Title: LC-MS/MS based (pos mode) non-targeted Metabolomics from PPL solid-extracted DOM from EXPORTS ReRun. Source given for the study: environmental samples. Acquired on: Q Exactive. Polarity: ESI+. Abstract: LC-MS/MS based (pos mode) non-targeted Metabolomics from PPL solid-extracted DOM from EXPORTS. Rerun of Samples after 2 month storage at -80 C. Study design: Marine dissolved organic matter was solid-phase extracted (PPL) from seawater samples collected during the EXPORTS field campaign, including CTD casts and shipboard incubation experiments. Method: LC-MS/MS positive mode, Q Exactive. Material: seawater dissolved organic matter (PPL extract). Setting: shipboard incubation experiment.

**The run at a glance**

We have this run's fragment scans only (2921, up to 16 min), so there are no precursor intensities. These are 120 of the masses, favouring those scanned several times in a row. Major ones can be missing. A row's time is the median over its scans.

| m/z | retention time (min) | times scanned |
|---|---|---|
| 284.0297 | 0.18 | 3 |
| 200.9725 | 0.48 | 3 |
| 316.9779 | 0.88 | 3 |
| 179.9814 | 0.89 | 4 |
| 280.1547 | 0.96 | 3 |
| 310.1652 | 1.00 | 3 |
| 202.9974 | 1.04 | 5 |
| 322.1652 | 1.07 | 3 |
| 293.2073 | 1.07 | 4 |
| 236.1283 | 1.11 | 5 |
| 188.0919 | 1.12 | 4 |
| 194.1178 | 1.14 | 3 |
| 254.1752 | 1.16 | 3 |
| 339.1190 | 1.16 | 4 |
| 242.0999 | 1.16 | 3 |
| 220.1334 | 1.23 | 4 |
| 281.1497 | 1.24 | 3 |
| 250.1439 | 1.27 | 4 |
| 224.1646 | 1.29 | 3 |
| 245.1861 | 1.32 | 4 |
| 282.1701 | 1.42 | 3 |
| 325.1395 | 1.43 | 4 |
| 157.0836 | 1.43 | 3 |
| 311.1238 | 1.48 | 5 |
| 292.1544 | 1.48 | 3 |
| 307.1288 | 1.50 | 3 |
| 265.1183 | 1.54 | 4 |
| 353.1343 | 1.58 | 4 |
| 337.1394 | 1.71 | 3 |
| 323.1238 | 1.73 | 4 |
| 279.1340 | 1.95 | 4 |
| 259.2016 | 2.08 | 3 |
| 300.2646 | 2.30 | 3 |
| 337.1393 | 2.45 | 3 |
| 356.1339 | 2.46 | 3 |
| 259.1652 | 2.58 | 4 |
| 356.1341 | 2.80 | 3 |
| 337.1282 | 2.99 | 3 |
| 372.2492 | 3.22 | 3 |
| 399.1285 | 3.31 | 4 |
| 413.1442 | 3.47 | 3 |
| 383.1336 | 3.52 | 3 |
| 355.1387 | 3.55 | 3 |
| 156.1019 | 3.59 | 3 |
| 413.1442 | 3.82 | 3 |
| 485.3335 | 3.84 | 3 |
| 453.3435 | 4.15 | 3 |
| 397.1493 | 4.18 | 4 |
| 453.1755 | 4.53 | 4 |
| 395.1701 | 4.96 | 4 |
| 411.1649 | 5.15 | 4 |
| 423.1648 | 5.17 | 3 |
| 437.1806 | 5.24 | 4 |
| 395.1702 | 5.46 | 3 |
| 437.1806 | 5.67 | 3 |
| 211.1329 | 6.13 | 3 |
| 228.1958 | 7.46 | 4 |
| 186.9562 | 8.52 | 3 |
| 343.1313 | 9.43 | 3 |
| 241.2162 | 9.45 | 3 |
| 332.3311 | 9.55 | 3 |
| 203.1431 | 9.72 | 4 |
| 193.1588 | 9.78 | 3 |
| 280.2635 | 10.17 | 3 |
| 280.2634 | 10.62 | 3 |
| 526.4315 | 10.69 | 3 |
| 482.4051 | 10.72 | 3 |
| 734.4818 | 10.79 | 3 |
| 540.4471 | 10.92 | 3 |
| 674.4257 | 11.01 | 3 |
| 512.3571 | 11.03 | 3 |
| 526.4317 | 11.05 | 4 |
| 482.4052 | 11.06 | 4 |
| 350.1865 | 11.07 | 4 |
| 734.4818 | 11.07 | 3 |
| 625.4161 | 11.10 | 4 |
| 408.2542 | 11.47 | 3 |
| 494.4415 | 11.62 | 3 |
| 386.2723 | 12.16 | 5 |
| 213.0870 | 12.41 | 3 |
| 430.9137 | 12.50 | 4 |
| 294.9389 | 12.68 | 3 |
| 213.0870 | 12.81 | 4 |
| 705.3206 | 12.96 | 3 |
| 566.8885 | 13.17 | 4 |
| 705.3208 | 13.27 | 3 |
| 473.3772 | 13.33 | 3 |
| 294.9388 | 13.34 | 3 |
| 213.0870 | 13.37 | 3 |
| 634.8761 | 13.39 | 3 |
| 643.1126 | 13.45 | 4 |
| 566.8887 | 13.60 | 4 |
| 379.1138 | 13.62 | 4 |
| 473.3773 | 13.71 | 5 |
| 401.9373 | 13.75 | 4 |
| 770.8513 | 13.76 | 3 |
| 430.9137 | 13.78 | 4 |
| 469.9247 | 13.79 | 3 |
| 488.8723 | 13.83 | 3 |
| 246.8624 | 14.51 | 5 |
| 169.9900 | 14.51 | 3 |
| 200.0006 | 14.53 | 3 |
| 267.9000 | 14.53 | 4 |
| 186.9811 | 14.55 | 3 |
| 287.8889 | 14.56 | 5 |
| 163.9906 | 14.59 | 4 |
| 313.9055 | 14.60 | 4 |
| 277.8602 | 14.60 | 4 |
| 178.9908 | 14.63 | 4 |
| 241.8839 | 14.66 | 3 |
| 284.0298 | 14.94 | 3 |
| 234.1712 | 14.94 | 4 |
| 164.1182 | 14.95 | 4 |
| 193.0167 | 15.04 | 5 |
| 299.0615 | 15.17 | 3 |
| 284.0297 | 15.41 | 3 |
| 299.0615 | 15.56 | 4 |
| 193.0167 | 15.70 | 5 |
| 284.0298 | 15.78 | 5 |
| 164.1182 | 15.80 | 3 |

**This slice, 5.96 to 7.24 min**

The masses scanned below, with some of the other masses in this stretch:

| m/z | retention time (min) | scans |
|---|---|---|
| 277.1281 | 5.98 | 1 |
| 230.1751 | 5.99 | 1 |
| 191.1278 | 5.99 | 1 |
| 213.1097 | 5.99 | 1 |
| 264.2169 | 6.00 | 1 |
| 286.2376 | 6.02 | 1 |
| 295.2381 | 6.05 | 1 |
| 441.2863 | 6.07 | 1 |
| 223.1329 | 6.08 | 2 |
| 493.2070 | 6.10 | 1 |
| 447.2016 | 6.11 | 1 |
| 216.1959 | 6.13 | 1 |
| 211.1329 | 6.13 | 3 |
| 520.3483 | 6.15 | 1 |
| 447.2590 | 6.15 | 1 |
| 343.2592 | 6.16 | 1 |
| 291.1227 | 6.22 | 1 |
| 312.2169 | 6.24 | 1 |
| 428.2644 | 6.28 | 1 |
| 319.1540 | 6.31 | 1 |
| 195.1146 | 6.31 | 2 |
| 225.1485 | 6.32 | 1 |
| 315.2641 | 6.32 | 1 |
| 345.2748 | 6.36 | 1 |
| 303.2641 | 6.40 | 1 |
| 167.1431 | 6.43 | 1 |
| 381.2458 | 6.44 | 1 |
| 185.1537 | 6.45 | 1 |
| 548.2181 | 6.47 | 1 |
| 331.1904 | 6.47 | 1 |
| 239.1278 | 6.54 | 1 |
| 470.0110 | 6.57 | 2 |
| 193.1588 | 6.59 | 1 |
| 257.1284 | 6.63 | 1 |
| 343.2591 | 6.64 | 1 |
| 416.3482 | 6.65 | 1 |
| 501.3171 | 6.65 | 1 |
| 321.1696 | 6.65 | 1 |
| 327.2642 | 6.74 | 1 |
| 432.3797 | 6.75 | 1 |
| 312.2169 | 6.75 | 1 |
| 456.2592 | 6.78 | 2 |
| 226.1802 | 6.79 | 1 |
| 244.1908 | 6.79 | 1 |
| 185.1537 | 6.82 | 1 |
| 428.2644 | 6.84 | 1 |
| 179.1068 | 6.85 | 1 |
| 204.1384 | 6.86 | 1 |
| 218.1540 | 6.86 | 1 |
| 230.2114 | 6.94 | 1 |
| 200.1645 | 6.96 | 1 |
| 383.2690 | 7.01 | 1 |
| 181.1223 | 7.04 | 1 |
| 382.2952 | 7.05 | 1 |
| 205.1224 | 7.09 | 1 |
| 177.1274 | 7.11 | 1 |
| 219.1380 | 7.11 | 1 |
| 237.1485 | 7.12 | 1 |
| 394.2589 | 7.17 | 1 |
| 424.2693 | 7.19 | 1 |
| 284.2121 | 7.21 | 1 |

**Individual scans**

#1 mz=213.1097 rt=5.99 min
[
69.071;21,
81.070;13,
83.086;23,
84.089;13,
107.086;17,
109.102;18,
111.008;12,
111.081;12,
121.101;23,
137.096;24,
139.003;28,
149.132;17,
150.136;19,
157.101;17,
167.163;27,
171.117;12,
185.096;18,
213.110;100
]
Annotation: Composition C9H18NaO4+; not identified further. Another ion of the same compound would help confirm this.

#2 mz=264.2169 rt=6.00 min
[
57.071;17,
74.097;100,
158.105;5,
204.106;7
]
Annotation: Assigned ions: 74.097 C4H12N+, 57.071 C4H9+. Tentative composition C13H30NO4+. Estimated probability 0.57.

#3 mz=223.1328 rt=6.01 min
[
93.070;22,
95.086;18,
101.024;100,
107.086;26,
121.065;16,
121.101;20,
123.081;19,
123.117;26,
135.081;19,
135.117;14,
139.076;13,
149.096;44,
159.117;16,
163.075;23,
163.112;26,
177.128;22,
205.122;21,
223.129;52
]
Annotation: Mass differences fit H2O to 205.122, CH2O2 to 177.128, C2H4O2 to 163.112, CH2O2 + H2O to 159.117. Fragments with one fitting formula: 163.112 C11H15O+, 123.117 C9H15+, 107.086 C8H11+, 101.024 C4H5O3+, 93.070 C7H9+. Formula: undetermined. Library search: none.

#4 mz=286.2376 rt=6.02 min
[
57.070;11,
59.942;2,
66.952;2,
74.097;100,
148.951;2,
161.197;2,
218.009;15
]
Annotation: Ion C16H32NO3+, likely [M+H]+ of C16H31NO3; structure open. Estimated probability 0.82.

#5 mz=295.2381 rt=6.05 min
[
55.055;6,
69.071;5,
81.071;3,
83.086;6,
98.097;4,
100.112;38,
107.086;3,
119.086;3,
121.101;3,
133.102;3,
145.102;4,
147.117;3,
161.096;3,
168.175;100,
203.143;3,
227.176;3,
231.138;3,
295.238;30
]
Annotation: Assigned ions: 168.175 C11H22N+, 100.112 C6H14N+, 55.055 C4H7+. Ion C17H31N2O2+, likely [M+H]+ of C17H30N2O2; structure open. Estimated probability 0.71.

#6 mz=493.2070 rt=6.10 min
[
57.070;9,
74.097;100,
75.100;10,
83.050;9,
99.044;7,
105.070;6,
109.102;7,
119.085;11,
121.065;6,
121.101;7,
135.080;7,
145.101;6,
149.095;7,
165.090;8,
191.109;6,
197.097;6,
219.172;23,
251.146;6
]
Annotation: Fragments with one fitting formula: 121.101 C9H13+, 109.102 C8H13+, 83.050 C5H7O+, 74.097 C4H12N+, 57.070 C4H9+. Formula: undetermined. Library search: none.

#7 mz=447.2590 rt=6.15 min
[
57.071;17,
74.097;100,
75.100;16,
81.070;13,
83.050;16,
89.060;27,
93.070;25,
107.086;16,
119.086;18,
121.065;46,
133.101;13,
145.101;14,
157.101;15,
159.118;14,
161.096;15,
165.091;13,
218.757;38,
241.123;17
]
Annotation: Ion C22H39O9+, likely [M+H]+ of C22H38O9; structure open. This scan alone may not settle the call. Estimated probability 0.71.
Possible structures for C22H38O9 [M+H]+ (probability):
  0.22 OCCOCCOCCOCCOCCOCCOCCOCCOc1ccccc1
  0.78 none of these

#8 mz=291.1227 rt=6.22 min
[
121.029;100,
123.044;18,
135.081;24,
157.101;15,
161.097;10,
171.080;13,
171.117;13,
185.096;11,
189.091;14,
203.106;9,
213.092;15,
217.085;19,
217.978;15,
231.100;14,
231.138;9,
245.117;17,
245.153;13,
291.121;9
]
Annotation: Mass differences fit CH2O2 to 245.117. Ion C16H19O5+, likely [M+H]+ of C16H18O5; structure open. Estimated probability 0.83.

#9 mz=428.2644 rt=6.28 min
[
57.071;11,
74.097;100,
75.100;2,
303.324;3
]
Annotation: Tentative composition C22H38NO7+. Estimated probability 0.66.

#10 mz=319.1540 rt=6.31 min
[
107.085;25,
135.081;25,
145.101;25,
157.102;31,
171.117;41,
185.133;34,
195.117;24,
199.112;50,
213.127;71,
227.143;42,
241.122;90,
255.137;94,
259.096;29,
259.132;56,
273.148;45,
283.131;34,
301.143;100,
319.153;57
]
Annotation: Mass differences fit H2O to 301.143, C2H4O2 to 259.132, C6H10O5 to 157.102. Fragments with one fitting formula: 157.102 C12H13+, 145.101 C11H13+, 135.081 C9H11O+, 107.085 C8H11+. Formula: undetermined. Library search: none.

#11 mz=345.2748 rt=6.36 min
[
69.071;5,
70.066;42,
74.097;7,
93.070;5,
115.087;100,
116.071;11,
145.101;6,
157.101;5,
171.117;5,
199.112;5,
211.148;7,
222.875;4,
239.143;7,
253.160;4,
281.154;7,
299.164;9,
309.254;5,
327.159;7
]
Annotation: Likely 3-hydroxytridecanoyl ornithine, CCCCCCCCCCC(O)CC(=O)NC(CCCN)C(=O)O or a close isomer (C18H36N2O4, [M+H]+). Estimated probability 0.75.
Possible structures for C18H36N2O4 [M+H]+ (probability):
  0.27 3-hydroxytridecanoyl ornithine, CCCCCCCCCCC(O)CC(=O)NC(CCCN)C(=O)O
  0.73 none of these

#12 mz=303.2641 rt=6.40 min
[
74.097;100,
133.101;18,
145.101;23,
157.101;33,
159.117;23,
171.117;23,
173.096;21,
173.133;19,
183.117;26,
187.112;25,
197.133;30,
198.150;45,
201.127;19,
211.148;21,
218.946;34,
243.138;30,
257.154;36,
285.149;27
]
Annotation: Tentative composition C16H35N2O3+. Another ion of the same compound would help confirm this. Much of the strong signal is not assigned to this ion.

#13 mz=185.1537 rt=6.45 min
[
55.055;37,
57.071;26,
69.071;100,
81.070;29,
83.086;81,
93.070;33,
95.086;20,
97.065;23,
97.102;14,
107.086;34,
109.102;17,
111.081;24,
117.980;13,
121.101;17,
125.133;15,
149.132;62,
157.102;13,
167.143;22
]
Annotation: Mass differences fit H2O to 167.143, 2 H2O to 149.132, C2H4O2 to 125.133. Likely delta-Undecalactone, CCCCCCC1CCCC(=O)O1 or a close isomer (C11H20O2, [M+H]+). Estimated probability 0.79.
Possible structures (probability):
  0.31 delta-Undecalactone, CCCCCCC1CCCC(=O)O1 as [M+H]+
  0.06 11-hydroxyundecanoic acid, O=C(O)CCCCCCCCCCO as [M+H-H2O]+
  0.04 CCCCCCC1(C)CCC(=O)O1 as [M+H]+
  0.59 none of these

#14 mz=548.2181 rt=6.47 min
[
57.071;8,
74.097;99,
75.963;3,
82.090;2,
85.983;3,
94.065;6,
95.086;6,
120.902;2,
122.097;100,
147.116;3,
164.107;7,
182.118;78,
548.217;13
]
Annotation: Tentative formulas, best first: C20H38NO16+ 0.69; C33H30N3O5+ 0.17; C24H40NO9P2+ 0.12. Assuming C20H38NO16+: fragment formulas: 182.118 C10H16NO2+, 122.097 C8H12N+, 74.097 C4H12N+, 57.071 C4H9+. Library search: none.

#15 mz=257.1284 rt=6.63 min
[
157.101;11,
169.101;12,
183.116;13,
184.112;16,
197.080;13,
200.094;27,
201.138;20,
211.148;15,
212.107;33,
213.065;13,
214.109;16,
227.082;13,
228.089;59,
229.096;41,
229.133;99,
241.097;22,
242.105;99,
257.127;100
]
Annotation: Mass differences fit CH3NO to 212.107. Formula: undetermined. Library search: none.

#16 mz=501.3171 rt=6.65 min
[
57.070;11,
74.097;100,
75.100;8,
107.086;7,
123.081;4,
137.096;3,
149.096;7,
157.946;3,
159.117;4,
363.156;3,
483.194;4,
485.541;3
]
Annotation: Tentative formulas, best first: C25H45N2O8+ 0.66. Assuming C25H45N2O8+: fragment formulas: 107.086 C8H11+, 74.097 C4H12N+, 57.070 C4H9+. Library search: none.

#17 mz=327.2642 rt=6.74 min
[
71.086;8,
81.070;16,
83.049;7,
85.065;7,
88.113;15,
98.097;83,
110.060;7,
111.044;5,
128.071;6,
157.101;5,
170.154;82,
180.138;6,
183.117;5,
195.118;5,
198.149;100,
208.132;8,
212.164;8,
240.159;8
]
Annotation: Ion C18H35N2O3+, likely [M+H]+ of C18H34N2O3; structure open. Estimated probability 0.86.

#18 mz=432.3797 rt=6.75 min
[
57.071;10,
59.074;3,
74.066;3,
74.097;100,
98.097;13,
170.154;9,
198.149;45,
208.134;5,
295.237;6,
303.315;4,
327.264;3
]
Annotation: Fragments with one fitting formula: 170.154 C10H20NO+, 98.097 C6H12N+, 74.097 C4H12N+. Tentative formulas, best first: C23H50N3O4+ 0.75. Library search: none.

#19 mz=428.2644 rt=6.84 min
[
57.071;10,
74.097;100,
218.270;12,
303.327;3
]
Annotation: Assigned ions: 74.097 C4H12N+, 57.071 C4H9+. Tentative composition C22H38NO7+. Estimated probability 0.77.

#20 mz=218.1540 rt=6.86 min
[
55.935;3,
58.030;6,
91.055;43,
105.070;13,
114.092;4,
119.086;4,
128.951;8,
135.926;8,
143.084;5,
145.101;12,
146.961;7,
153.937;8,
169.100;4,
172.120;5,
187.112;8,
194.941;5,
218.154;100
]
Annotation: Mass differences fit CH5N to 187.112. Assigned product ions: 105.070 C8H9+, 91.055 C7H7+. Ion C14H20NO+, likely [M+H]+ of C14H19NO; structure open. Estimated probability 0.74.

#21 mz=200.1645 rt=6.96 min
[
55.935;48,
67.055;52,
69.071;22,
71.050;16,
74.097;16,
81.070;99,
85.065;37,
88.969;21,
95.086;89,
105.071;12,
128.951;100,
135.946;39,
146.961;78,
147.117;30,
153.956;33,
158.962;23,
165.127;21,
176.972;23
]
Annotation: Mass differences fit H2O + NH3 to 165.127. Tentative composition C11H22NO2+. Estimated probability 0.88.

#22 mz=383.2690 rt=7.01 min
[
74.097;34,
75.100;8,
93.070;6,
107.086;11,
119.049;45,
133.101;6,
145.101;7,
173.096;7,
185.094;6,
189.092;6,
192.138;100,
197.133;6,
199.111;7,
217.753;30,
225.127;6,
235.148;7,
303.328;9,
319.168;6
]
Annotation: Composition C24H35N2O2+; not identified further. This scan alone may not settle the call. Estimated probability 0.97.

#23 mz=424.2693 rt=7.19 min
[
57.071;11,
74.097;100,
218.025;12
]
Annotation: Tentative composition C23H38NO6+. This scan alone may not settle the call. Estimated probability 0.72.

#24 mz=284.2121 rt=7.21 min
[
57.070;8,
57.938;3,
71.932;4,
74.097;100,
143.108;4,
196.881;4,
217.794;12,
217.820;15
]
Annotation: Fragments with one fitting formula: 74.097 C4H12N+, 57.070 C4H9+. Tentative formulas, best first: C18H26N3+ 0.63. If right, neutral C18H25N3, [M+H]+. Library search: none.

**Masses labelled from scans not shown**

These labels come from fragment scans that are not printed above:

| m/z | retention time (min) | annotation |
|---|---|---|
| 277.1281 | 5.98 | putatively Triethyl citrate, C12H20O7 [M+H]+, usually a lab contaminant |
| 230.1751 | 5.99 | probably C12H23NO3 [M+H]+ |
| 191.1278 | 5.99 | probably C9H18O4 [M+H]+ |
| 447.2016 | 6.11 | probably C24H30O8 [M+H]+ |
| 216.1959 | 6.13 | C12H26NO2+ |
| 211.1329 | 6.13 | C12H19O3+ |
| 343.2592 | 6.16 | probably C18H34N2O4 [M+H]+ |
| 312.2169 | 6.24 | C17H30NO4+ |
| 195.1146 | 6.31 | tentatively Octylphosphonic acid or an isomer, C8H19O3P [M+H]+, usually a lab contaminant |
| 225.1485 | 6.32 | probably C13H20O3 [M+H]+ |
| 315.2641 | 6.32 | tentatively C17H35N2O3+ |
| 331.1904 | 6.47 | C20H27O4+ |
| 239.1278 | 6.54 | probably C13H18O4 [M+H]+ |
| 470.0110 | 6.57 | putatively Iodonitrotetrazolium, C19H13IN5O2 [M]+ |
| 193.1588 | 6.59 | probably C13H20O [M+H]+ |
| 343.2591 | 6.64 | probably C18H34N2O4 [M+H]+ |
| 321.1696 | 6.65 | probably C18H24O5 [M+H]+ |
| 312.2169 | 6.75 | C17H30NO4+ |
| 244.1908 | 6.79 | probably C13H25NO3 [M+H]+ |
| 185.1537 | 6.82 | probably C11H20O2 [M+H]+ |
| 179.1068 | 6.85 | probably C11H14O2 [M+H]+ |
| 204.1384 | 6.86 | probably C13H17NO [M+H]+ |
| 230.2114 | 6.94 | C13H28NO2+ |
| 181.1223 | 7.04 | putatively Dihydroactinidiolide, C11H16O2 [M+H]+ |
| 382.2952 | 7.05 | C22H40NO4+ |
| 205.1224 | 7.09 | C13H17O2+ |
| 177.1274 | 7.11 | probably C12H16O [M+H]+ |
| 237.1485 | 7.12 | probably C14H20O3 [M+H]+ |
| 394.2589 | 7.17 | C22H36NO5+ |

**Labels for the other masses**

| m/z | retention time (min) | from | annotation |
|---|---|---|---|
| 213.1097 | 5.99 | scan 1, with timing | probably [M+Na]+ of the molecule that gives 191.1278 (C9H18O4) |
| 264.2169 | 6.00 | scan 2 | tentatively C13H30NO4+ |
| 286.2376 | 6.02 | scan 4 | probably C16H31NO3 [M+H]+ |
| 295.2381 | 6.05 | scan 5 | probably C17H30N2O2 [M+H]+ |
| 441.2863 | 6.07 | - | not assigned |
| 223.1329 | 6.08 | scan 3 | not assigned |
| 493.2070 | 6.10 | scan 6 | not assigned |
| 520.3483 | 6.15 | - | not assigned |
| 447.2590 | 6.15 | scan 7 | probably C22H38O9 [M+H]+ |
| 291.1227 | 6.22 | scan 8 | probably C16H18O5 [M+H]+ |
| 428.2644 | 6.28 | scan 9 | tentatively C22H38NO7+ |
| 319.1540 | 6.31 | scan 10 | not assigned |
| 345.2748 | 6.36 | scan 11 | likely 3-hydroxytridecanoyl ornithine or an isomer, C18H36N2O4 [M+H]+ |
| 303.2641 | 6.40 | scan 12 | tentatively C16H35N2O3+ (the spectrum may be mixed) |
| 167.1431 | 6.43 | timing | probably [M+H-H2O]+ of the molecule that gives 185.1537 (likely delta-Undecalactone or an isomer) |
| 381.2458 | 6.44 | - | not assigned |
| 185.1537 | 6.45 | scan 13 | likely delta-Undecalactone or an isomer, C11H20O2 [M+H]+ |
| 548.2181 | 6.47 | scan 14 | not assigned |
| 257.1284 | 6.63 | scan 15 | not assigned |
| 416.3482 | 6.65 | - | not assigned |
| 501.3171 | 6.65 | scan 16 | not assigned |
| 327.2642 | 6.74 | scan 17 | probably C18H34N2O3 [M+H]+ |
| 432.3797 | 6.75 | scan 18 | not assigned |
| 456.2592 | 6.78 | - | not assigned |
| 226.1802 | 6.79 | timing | probably [M+H-H2O]+ of the molecule that gives 244.1908 (C13H25NO3) |
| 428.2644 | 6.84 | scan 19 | tentatively C22H38NO7+ |
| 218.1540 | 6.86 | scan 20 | probably C14H19NO [M+H]+ |
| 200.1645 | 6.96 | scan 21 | tentatively C11H22NO2+ |
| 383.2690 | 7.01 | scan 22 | probably C24H35N2O2+ |
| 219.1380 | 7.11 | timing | probably [M+H-H2O]+ of the molecule that gives 237.1485 (C14H20O3) |
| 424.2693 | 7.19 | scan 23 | tentatively C23H38NO6+ |
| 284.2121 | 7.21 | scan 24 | not assigned |

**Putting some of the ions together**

- At 5.99 min, 2 masses probably come from one molecule, C9H18O4: 191.1278 [M+H]+ and 213.1097 [M+Na]+.
- At 6.45 min, 2 masses probably come from one molecule, likely delta-Undecalactone or an isomer (C11H20O2): 185.1537 [M+H]+ and 167.1431 [M+H-H2O]+.
- At 6.79 min, 2 masses probably come from one molecule, C13H25NO3: 244.1908 [M+H]+ and 226.1802 [M+H-H2O]+.
- At 7.12 min, 2 masses probably come from one molecule, C14H20O3: 237.1485 [M+H]+ and 219.1380 [M+H-H2O]+.